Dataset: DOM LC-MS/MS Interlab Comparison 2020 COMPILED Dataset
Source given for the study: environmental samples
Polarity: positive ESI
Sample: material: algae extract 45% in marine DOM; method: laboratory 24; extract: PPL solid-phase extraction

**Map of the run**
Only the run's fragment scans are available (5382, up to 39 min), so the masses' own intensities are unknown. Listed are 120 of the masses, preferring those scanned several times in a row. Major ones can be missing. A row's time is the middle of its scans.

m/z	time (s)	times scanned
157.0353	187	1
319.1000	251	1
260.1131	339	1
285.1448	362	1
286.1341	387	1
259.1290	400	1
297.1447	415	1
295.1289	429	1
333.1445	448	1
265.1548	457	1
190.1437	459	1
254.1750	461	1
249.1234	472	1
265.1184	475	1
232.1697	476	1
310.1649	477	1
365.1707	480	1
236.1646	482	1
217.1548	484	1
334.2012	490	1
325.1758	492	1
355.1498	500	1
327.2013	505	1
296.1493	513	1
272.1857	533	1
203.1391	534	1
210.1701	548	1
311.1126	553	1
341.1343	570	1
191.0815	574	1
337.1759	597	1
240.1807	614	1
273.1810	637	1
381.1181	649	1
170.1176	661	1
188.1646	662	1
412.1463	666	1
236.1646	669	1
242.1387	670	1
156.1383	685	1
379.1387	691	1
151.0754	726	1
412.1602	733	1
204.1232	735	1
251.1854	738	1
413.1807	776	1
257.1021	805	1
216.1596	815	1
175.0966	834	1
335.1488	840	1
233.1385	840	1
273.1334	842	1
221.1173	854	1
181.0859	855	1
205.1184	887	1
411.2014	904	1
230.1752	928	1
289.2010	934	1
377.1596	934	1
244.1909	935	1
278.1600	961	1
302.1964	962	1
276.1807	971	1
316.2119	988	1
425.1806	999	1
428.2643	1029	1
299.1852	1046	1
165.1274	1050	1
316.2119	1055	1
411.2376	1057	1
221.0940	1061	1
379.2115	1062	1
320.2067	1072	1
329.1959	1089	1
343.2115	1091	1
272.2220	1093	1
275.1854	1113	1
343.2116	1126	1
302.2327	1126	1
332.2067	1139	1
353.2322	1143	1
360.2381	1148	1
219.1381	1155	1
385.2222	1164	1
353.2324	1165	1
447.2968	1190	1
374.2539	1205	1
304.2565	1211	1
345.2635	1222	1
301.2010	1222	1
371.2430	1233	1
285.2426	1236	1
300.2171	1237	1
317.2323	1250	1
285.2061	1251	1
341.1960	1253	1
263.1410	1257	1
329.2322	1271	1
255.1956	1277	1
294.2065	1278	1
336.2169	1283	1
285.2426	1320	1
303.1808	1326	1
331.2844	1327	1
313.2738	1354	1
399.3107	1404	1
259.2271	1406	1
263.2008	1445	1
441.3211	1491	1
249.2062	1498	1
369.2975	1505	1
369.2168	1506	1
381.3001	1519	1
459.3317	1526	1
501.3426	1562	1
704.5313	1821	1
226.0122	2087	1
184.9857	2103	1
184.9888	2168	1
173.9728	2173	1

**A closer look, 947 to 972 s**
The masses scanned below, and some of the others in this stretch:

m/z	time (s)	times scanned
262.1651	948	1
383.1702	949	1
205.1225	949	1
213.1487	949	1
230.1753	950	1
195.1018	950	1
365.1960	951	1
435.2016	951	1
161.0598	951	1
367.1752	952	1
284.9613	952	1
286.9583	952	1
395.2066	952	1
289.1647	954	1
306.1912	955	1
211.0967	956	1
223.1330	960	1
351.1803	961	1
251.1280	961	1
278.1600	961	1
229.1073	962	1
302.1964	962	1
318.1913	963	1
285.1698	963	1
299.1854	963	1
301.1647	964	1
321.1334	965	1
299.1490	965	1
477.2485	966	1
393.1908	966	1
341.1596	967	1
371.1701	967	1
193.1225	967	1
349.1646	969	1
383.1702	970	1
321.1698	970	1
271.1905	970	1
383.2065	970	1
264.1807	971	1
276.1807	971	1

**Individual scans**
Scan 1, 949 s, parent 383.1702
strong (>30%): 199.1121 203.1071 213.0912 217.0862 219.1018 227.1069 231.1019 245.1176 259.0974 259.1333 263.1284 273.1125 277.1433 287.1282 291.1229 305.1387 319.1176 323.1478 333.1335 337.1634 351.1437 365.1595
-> C19H27O8+; most likely C19H26O8 as [M+H]+. No structure assigned. Estimated probability 0.94.
Peaks:
199.1121 C14H15O+
203.1071 C13H15O2+
217.0862 C13H13O3+
219.1018 C13H15O3+
231.1019 C14H15O3+
245.1176 C15H17O3+
259.1333 C16H19O3+
263.1284 C15H19O4+
273.1125 C16H17O4+
277.1433 C16H21O4+
287.1282 C17H19O4+
291.1229 C16H19O5+ loss of C3H8O3
305.1387 C17H21O5+ loss of C2H6O3
319.1176 C17H19O6+
333.1335 C18H21O6+
351.1437 C18H23O7+ loss of CH4O
365.1595 C19H25O7+ loss of H2O

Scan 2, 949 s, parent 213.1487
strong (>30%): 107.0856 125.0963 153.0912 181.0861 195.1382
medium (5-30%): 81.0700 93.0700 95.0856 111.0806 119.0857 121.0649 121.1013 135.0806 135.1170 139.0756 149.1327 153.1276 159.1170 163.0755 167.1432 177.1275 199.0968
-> C12H21O3+; most likely C12H20O3 as [M+H]+. No structure assigned. Estimated probability 0.92.
Peaks:
81.0700 C6H9+
93.0700 C7H9+
95.0856 C7H11+
107.0856 C8H11+
111.0806 C7H11O+
119.0857 C9H11+
121.1013 C9H13+ loss of C3H8O3
125.0963 C8H13O+ loss of C4H8O2
135.0806 C9H11O+
135.1170 C10H15+ loss of C2H6O3
139.0756 C8H11O2+ loss of C4H10O
149.1327 C11H17+ loss of CH2O2 + H2O
153.0912 C9H13O2+ loss of C3H8O
153.1276 C10H17O+ loss of C2H4O2
159.1170 C12H15+ loss of 3 H2O
167.1432 C11H19O+ loss of CH2O2
177.1275 C12H17O+ loss of 2 H2O
195.1382 C12H19O2+ loss of H2O

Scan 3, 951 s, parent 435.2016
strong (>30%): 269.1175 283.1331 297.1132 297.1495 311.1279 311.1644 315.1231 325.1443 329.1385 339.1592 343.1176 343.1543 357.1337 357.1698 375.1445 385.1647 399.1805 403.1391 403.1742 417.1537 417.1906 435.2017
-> C23H31O8+; most likely C23H30O8 as [M+H]+. No structure assigned. Estimated probability 0.88.
Peaks:
269.1175 C17H17O3+
283.1331 C18H19O3+
297.1495 C19H21O3+
311.1644 C20H23O3+
315.1231 C18H19O5+
325.1443 C20H21O4+
329.1385 C19H21O5+
339.1592 C21H23O4+
343.1543 C20H23O5+ loss of C3H8O3
357.1337 C20H21O6+
357.1698 C21H25O5+ loss of C2H6O3
375.1445 C20H23O7+ loss of C3H8O
385.1647 C22H25O6+
399.1805 C23H27O6+ loss of 2 H2O
417.1906 C23H29O7+ loss of H2O
435.2017 C23H31O8+ (precursor)

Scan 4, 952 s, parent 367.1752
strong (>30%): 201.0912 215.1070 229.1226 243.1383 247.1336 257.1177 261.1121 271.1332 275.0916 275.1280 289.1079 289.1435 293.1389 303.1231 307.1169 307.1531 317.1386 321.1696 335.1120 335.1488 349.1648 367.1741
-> C19H27O7+; most likely C19H26O7 as [M+H]+. No structure assigned. Estimated probability 0.96.
Peaks:
201.0912 C13H13O2+
215.1070 C14H15O2+
229.1226 C15H17O2+
243.1383 C16H19O2+
247.1336 C15H19O3+
257.1177 C16H17O3+
261.1121 C15H17O4+
271.1332 C17H19O3+
275.1280 C16H19O4+ loss of C3H8O3
289.1079 C16H17O5+
289.1435 C17H21O4+ loss of C2H6O3
293.1389 C16H21O5+ loss of C3H6O2
303.1231 C17H19O5+
317.1386 C18H21O5+
321.1696 C18H25O5+ loss of CH2O2
335.1488 C18H23O6+ loss of CH4O
349.1648 C19H25O6+ loss of H2O
367.1741 C19H27O7+ (precursor)

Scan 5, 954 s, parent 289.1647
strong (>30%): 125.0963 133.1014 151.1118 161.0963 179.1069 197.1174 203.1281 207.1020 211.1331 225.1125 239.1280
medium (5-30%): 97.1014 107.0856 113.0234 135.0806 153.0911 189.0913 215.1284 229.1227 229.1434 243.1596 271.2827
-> C14H25O6+; most likely C14H24O6 as [M+H]+. No structure assigned. Estimated probability 0.90.
Peaks:
97.1014 C7H13+
107.0856 C8H11+
113.0234 C5H5O3+
125.0963 C8H13O+
133.1014 C10H13+
135.0806 C9H11O+
151.1118 C10H15O+
153.0911 C9H13O2+
161.0963 C11H13O+
179.1069 C11H15O2+
189.0913 C12H13O2+
197.1174 C11H17O3+ loss of C3H8O3
203.1281 C10H19O4+ loss of C4H6O2
207.1020 C12H15O3+
211.1331 C12H19O3+ loss of C2H6O3
215.1284 C11H19O4+ loss of C3H6O2
225.1125 C12H17O4+
229.1434 C12H21O4+ loss of C2H4O2
239.1280 C13H19O4+
243.1596 C13H23O4+ loss of CH2O2

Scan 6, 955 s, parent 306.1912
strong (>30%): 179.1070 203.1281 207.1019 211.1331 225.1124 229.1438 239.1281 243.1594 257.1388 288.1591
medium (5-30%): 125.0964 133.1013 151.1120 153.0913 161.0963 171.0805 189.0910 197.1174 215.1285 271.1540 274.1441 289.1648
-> Elutes with scan 5, and together they fit one molecule, C14H24O6, as [M+H]+ there and [M+NH4]+ here. So this ion is probably C14H28NO6+.
Peaks:
125.0964 C8H13O+
133.1013 C10H13+
151.1120 C10H15O+
153.0913 C9H13O2+
161.0963 C11H13O+
179.1070 C11H15O2+
189.0910 C12H13O2+
197.1174 C11H17O3+
203.1281 C10H19O4+
207.1019 C12H15O3+
211.1331 C12H19O3+
215.1285 C11H19O4+ loss of C3H9NO2
225.1124 C12H17O4+
229.1438 C12H21O4+ loss of C2H7NO2
239.1281 C13H19O4+
243.1594 C13H23O4+ loss of CH5NO2
257.1388 C13H21O5+
271.1540 C14H23O5+ loss of H2O + NH3

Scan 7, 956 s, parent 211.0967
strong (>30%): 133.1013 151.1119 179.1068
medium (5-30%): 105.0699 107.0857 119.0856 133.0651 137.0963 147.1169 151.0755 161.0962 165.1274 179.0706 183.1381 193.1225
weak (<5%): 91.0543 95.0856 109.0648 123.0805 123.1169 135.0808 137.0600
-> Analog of Loliolide (CC1(C)CC(O)CC2(C)OC(=O)C=C12); mass difference +13.9793, +O -H2. Ion C11H15O4+, neutral C11H14O4. The formula is firmer than the structure.
Peaks:
91.0543 C7H7+
95.0856 C7H11+
105.0699 C8H9+
107.0857 C8H11+
109.0648 C7H9O+
119.0856 C9H11+ loss of C2H4O4
123.0805 C8H11O+ loss of C3H4O3
123.1169 C9H15+ loss of C2O4
133.0651 C9H9O+ loss of C2H6O3
133.1013 C10H13+ loss of CH2O4
135.0808 C9H11O+ loss of C2H4O3
137.0600 C8H9O2+ loss of C3H6O2
137.0963 C9H13O+ loss of C2H2O3
151.0755 C9H11O2+ loss of C2H4O2

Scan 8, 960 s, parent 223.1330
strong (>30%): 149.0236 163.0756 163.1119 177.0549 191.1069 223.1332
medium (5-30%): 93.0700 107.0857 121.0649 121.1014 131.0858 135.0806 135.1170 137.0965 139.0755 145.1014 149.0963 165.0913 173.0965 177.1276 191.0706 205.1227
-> Ion formula C13H19O3+; adduct and structure open. This scan alone may not settle the call. Estimated probability 0.98.
Peaks:
93.0700 C7H9+
107.0857 C8H11+
121.0649 C8H9O+
121.1014 C9H13+
131.0858 C10H11+ loss of C3H8O3
135.0806 C9H11O+ loss of C4H8O2
135.1170 C10H15+ loss of C3H4O3
137.0965 C9H13O+ loss of C4H6O2
139.0755 C8H11O2+ loss of C5H8O
145.1014 C11H13+ loss of C2H6O3
149.0963 C10H13O+ loss of C3H6O2
163.0756 C10H11O2+ loss of C3H8O
163.1119 C11H15O+ loss of C2H4O2
165.0913 C10H13O2+ loss of C3H6O
173.0965 C12H13O+
177.1276 C12H17O+ loss of CH2O2
191.1069 C12H15O2+ loss of CH4O
205.1227 C13H17O2+ loss of H2O
223.1332 C13H19O3+ (precursor)

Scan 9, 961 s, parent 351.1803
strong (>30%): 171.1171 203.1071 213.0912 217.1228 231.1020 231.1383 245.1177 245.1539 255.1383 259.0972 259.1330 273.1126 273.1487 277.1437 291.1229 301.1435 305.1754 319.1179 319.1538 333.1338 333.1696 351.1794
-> C19H27O6+; most likely C19H26O6 as [M+H]+. No structure assigned. Estimated probability 0.87.
Peaks:
171.1171 C13H15+
203.1071 C13H15O2+
217.1228 C14H17O2+
231.1020 C14H15O3+
231.1383 C15H19O2+
245.1177 C15H17O3+
245.1539 C16H21O2+
255.1383 C17H19O2+
259.1330 C16H19O3+ loss of C3H8O3
273.1126 C16H17O4+
273.1487 C17H21O3+ loss of C2H6O3
277.1437 C16H21O4+ loss of C3H6O2
291.1229 C16H19O5+ loss of C3H8O
301.1435 C18H21O4+
305.1754 C18H25O4+ loss of CH2O2
319.1538 C18H23O5+ loss of CH4O
333.1696 C19H25O5+ loss of H2O
351.1794 C19H27O6+ (precursor)

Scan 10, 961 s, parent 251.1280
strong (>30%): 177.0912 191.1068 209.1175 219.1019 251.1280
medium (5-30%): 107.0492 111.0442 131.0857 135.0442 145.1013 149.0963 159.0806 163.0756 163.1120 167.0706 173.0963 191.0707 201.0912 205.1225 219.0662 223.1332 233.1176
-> Ion formula C14H19O4+; adduct and structure open. Estimated probability 1.00.
Peaks:
107.0492 C7H7O+
111.0442 C6H7O2+
131.0857 C10H11+
135.0442 C8H7O2+
145.1013 C11H13+
149.0963 C10H13O+
159.0806 C11H11O+ loss of C3H8O3
163.0756 C10H11O2+ loss of C4H8O2
163.1120 C11H15O+ loss of C3H4O3
167.0706 C9H11O3+ loss of C5H8O
173.0963 C12H13O+ loss of C2H6O3
177.0912 C11H13O2+ loss of C3H6O2
191.0707 C11H11O3+ loss of C3H8O
191.1068 C12H15O2+ loss of C2H4O2
201.0912 C13H13O2+
205.1225 C13H17O2+ loss of CH2O2
209.1175 C12H17O3+ loss of C2H2O
219.1019 C13H15O3+ loss of CH4O
223.1332 C13H19O3+ loss of CO
233.1176 C14H17O3+ loss of H2O
251.1280 C14H19O4+ (precursor)

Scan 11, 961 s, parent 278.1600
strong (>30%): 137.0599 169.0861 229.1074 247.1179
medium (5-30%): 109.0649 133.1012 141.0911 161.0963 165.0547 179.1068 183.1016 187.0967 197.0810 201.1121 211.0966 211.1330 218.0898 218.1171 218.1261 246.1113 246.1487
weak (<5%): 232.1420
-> Tentative composition C12H24NO6+. Estimated probability 0.63.
Peaks:
109.0649 C7H9O+
133.1012 C10H13+
137.0599 C8H9O2+
141.0911 C8H13O2+
161.0963 C11H13O+
165.0547 C9H9O3+
169.0861 C9H13O3+
179.1068 C11H15O2+
183.1016 C10H15O3+
187.0967 C9H15O4+ loss of C3H9NO2
197.0810 C10H13O4+
201.1121 C10H17O4+ loss of C2H7NO2
211.0966 C11H15O4+
229.1074 C11H17O5+
247.1179 C11H19O6+ loss of CH5N

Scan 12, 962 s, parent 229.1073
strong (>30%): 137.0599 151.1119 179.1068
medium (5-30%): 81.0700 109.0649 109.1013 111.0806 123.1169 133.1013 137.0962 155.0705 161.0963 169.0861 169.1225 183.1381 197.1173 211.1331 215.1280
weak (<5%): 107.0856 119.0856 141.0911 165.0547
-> C11H17O5+; most likely C11H16O5 as [M+H]+. No structure assigned.

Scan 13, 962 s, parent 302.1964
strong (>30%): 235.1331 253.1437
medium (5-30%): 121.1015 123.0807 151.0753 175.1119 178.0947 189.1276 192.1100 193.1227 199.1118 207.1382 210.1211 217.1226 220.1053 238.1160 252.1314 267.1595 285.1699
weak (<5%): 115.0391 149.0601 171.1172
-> C15H28NO5+; most likely C15H24O5 as [M+NH4]+. No structure assigned. Estimated probability 0.96.
Peaks:
115.0391 C5H7O3+
121.1015 C9H13+
123.0807 C8H11O+
149.0601 C9H9O2+
151.0753 C9H11O2+
171.1172 C13H15+
175.1119 C12H15O+
189.1276 C13H17O+
193.1227 C12H17O2+
199.1118 C14H15O+
207.1382 C13H19O2+
217.1226 C14H17O2+
235.1331 C14H19O3+
253.1437 C14H21O4+
267.1595 C15H23O4+ loss of H2O + NH3
285.1699 C15H25O5+ loss of NH3

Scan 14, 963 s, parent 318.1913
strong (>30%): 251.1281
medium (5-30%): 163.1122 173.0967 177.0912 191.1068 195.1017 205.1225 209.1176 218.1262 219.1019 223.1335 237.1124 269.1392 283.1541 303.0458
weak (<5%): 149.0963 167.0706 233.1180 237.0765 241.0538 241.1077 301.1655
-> C15H28NO6+; most likely C15H24O6 as [M+NH4]+. No structure assigned. Estimated probability 0.97.
Peaks:
149.0963 C10H13O+
163.1122 C11H15O+
173.0967 C12H13O+
191.1068 C12H15O2+
205.1225 C13H17O2+
209.1176 C12H17O3+
219.1019 C13H15O3+
223.1335 C13H19O3+
233.1180 C14H17O3+
237.1124 C13H17O4+
251.1281 C14H19O4+
269.1392 C14H21O5+
283.1541 C15H23O5+ loss of H2O + NH3
301.1655 C15H25O6+ loss of NH3

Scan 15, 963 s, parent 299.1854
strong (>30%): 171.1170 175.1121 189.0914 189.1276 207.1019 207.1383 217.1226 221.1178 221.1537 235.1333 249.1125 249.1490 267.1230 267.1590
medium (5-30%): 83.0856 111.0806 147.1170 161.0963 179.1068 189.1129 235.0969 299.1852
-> C16H27O5+; most likely C16H26O5 as [M+H]+. No structure assigned. Estimated probability 0.86.
Peaks:
83.0856 C6H11+
111.0806 C7H11O+
147.1170 C11H15+
161.0963 C11H13O+
171.1170 C13H15+
179.1068 C11H15O2+
189.1129 C9H17O4+
189.1276 C13H17O+
207.1383 C13H19O2+ loss of C3H8O3
217.1226 C14H17O2+
221.1178 C13H17O3+
221.1537 C14H21O2+ loss of C2H6O3
235.1333 C14H19O3+
249.1490 C15H21O3+
267.1590 C15H23O4+ loss of CH4O
299.1852 C16H27O5+ (precursor)

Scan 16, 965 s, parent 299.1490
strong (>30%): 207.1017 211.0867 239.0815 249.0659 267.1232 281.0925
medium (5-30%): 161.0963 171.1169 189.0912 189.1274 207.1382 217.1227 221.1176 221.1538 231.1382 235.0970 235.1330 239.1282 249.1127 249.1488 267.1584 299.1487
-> C15H23O6+; most likely C15H22O6 as [M+H]+. No structure assigned. Estimated probability 0.86.
Peaks:
161.0963 C11H13O+
171.1169 C13H15+
189.0912 C12H13O2+
189.1274 C13H17O+
207.1017 C12H15O3+ loss of C3H8O3
207.1382 C13H19O2+ loss of C2H4O4
217.1227 C14H17O2+
221.1176 C13H17O3+ loss of C2H6O3
221.1538 C14H21O2+ loss of CH2O4
235.0970 C13H15O4+
235.1330 C14H19O3+ loss of CH2O2 + H2O
239.1282 C13H19O4+ loss of C2H4O2
249.1127 C14H17O4+
267.1232 C14H19O5+ loss of CH4O
299.1487 C15H23O6+ (precursor)

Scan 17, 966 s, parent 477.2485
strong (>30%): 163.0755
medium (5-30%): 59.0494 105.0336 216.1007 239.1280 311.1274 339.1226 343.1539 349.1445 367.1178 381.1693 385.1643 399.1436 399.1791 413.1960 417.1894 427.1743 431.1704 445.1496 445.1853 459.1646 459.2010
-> Ion formula C26H37O8+; adduct and structure open.

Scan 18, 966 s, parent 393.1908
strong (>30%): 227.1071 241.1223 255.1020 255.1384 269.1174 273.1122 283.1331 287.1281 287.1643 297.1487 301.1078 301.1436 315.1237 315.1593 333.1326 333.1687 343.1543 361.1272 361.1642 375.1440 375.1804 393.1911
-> C21H29O7+; most likely C21H28O7 as [M+H]+. No structure assigned. Estimated probability 0.87.
Peaks:
227.1071 C15H15O2+
241.1223 C16H17O2+
255.1384 C17H19O2+
273.1122 C16H17O4+
283.1331 C18H19O3+
287.1281 C17H19O4+
287.1643 C18H23O3+
297.1487 C19H21O3+
301.1436 C18H21O4+ loss of C3H8O3
315.1237 C18H19O5+
315.1593 C19H23O4+ loss of C2H6O3
343.1543 C20H23O5+
361.1642 C20H25O6+ loss of CH4O
375.1804 C21H27O6+ loss of H2O
393.1911 C21H29O7+ (precursor)

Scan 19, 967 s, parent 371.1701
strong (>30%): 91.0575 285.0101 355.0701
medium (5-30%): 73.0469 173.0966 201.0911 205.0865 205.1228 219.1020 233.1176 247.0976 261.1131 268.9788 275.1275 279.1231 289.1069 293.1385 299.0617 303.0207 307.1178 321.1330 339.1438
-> Likely siloxane background ion. Estimated probability 0.95.

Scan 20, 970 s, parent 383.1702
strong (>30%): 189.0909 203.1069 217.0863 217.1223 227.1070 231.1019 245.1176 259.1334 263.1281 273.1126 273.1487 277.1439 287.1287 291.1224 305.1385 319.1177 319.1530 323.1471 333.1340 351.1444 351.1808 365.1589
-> C19H27O8+; most likely C19H26O8 as [M+H]+. No structure assigned. Estimated probability 0.93.
Peaks:
189.0909 C12H13O2+
203.1069 C13H15O2+
217.0863 C13H13O3+
217.1223 C14H17O2+
231.1019 C14H15O3+
245.1176 C15H17O3+
259.1334 C16H19O3+
263.1281 C15H19O4+
273.1126 C16H17O4+
273.1487 C17H21O3+
277.1439 C16H21O4+
287.1287 C17H19O4+
291.1224 C16H19O5+ loss of C3H8O3
305.1385 C17H21O5+ loss of C2H6O3
319.1177 C17H19O6+
333.1340 C18H21O6+
351.1444 C18H23O7+ loss of CH4O
365.1589 C19H25O7+ loss of H2O

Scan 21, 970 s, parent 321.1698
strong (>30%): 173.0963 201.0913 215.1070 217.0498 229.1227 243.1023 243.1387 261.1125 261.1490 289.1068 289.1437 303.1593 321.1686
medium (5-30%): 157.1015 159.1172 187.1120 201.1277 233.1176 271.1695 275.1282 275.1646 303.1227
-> Ion formula C18H25O5+; adduct and structure open. Estimated probability 0.97.
Peaks:
157.1015 C12H13+
159.1172 C12H15+
173.0963 C12H13O+
187.1120 C13H15O+
201.0913 C13H13O2+
201.1277 C14H17O+
215.1070 C14H15O2+
229.1227 C15H17O2+ loss of C3H8O3
233.1176 C14H17O3+ loss of C4H8O2
243.1023 C15H15O3+
243.1387 C16H19O2+ loss of C2H6O3
261.1125 C15H17O4+ loss of C3H8O
261.1490 C16H21O3+ loss of C2H4O2
275.1282 C16H19O4+ loss of C2H6O
275.1646 C17H23O3+ loss of CH2O2
289.1437 C17H21O4+ loss of CH4O
303.1593 C18H23O4+ loss of H2O
321.1686 C18H25O5+ (precursor)

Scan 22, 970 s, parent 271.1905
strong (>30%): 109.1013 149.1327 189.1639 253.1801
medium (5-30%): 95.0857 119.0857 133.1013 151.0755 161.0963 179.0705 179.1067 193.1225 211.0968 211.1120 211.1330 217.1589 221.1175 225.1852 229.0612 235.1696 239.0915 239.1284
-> C15H27O4+; most likely C15H26O4 as [M+H]+. No structure assigned. Estimated probability 0.86.
Peaks:
95.0857 C7H11+
109.1013 C8H13+
119.0857 C9H11+
133.1013 C10H13+
149.1327 C11H17+
189.1639 C14H21+
193.1225 C12H17O2+
211.1330 C12H19O3+ loss of C3H8O
217.1589 C15H21O+ loss of 3 H2O
225.1852 C14H25O2+ loss of CH2O2
235.1696 C15H23O2+ loss of 2 H2O
253.1801 C15H25O3+ loss of H2O

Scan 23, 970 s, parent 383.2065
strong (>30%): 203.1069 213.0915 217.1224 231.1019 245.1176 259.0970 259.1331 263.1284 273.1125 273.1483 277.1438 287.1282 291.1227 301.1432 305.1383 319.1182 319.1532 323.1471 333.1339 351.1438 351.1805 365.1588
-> C20H31O7+; most likely C20H30O7 as [M+H]+. No structure assigned.

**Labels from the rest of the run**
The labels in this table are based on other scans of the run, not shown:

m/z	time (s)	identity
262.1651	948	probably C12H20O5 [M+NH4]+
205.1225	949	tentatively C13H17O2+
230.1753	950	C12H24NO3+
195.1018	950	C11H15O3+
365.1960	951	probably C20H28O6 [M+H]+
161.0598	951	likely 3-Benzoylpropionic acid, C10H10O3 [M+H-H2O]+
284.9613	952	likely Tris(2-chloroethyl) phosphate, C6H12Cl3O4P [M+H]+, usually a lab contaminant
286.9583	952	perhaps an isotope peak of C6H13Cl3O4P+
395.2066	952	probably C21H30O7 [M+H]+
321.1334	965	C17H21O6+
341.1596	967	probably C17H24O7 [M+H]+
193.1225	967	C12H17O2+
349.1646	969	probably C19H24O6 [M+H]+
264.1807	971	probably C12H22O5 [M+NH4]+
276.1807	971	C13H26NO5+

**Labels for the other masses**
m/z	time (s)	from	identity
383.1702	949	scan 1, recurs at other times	probably C19H26O8 [M+H]+ (perhaps background, or a peak's tail)
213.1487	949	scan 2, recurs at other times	probably C12H20O3 [M+H]+ (perhaps background, or a peak's tail)
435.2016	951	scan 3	probably C23H30O8 [M+H]+
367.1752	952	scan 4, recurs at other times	probably C19H26O7 [M+H]+ (perhaps background, or a peak's tail)
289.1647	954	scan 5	probably C14H24O6 [M+H]+
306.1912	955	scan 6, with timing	probably [M+NH4]+ of the molecule that gives 289.1647 (C14H24O6)
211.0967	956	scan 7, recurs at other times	C11H15O4+ (perhaps background, or a peak's tail)
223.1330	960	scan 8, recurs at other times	probably C13H19O3+ (perhaps background, or a peak's tail)
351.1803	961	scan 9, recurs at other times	probably C19H26O6 [M+H]+ (perhaps background, or a peak's tail)
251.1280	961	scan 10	C14H19O4+
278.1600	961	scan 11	tentatively C12H24NO6+
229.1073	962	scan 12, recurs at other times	probably C11H16O5 [M+H]+ (perhaps background, or a peak's tail)
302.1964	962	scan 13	probably C15H24O5 [M+NH4]+
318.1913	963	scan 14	probably C15H24O6 [M+NH4]+
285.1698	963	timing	probably [M+H]+ of the molecule that gives 302.1964 (C15H24O5)
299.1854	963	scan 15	probably C16H26O5 [M+H]+
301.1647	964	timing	probably [M+H]+ of the molecule that gives 318.1913 (C15H24O6)
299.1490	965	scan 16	probably C15H22O6 [M+H]+
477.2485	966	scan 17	probably C26H37O8+
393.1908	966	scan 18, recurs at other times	probably C21H28O7 [M+H]+ (perhaps background, or a peak's tail)
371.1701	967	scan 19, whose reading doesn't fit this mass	unknown
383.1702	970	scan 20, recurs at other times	probably C19H26O8 [M+H]+ (perhaps background, or a peak's tail)
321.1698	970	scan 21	C18H25O5+
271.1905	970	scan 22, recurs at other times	probably C15H26O4 [M+H]+ (perhaps background, or a peak's tail)
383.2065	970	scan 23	probably C20H30O7 [M+H]+

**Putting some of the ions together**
- At 954 s, 2 masses probably come from one molecule, C14H24O6: 289.1647 [M+H]+ and 306.1912 [M+NH4]+.
- At 962 s, 2 masses probably come from one molecule, C15H24O5: 302.1964 [M+NH4]+ and 285.1698 [M+H]+.
- At 963 s, 2 masses probably come from one molecule, C15H24O6: 318.1913 [M+NH4]+ and 301.1647 [M+H]+.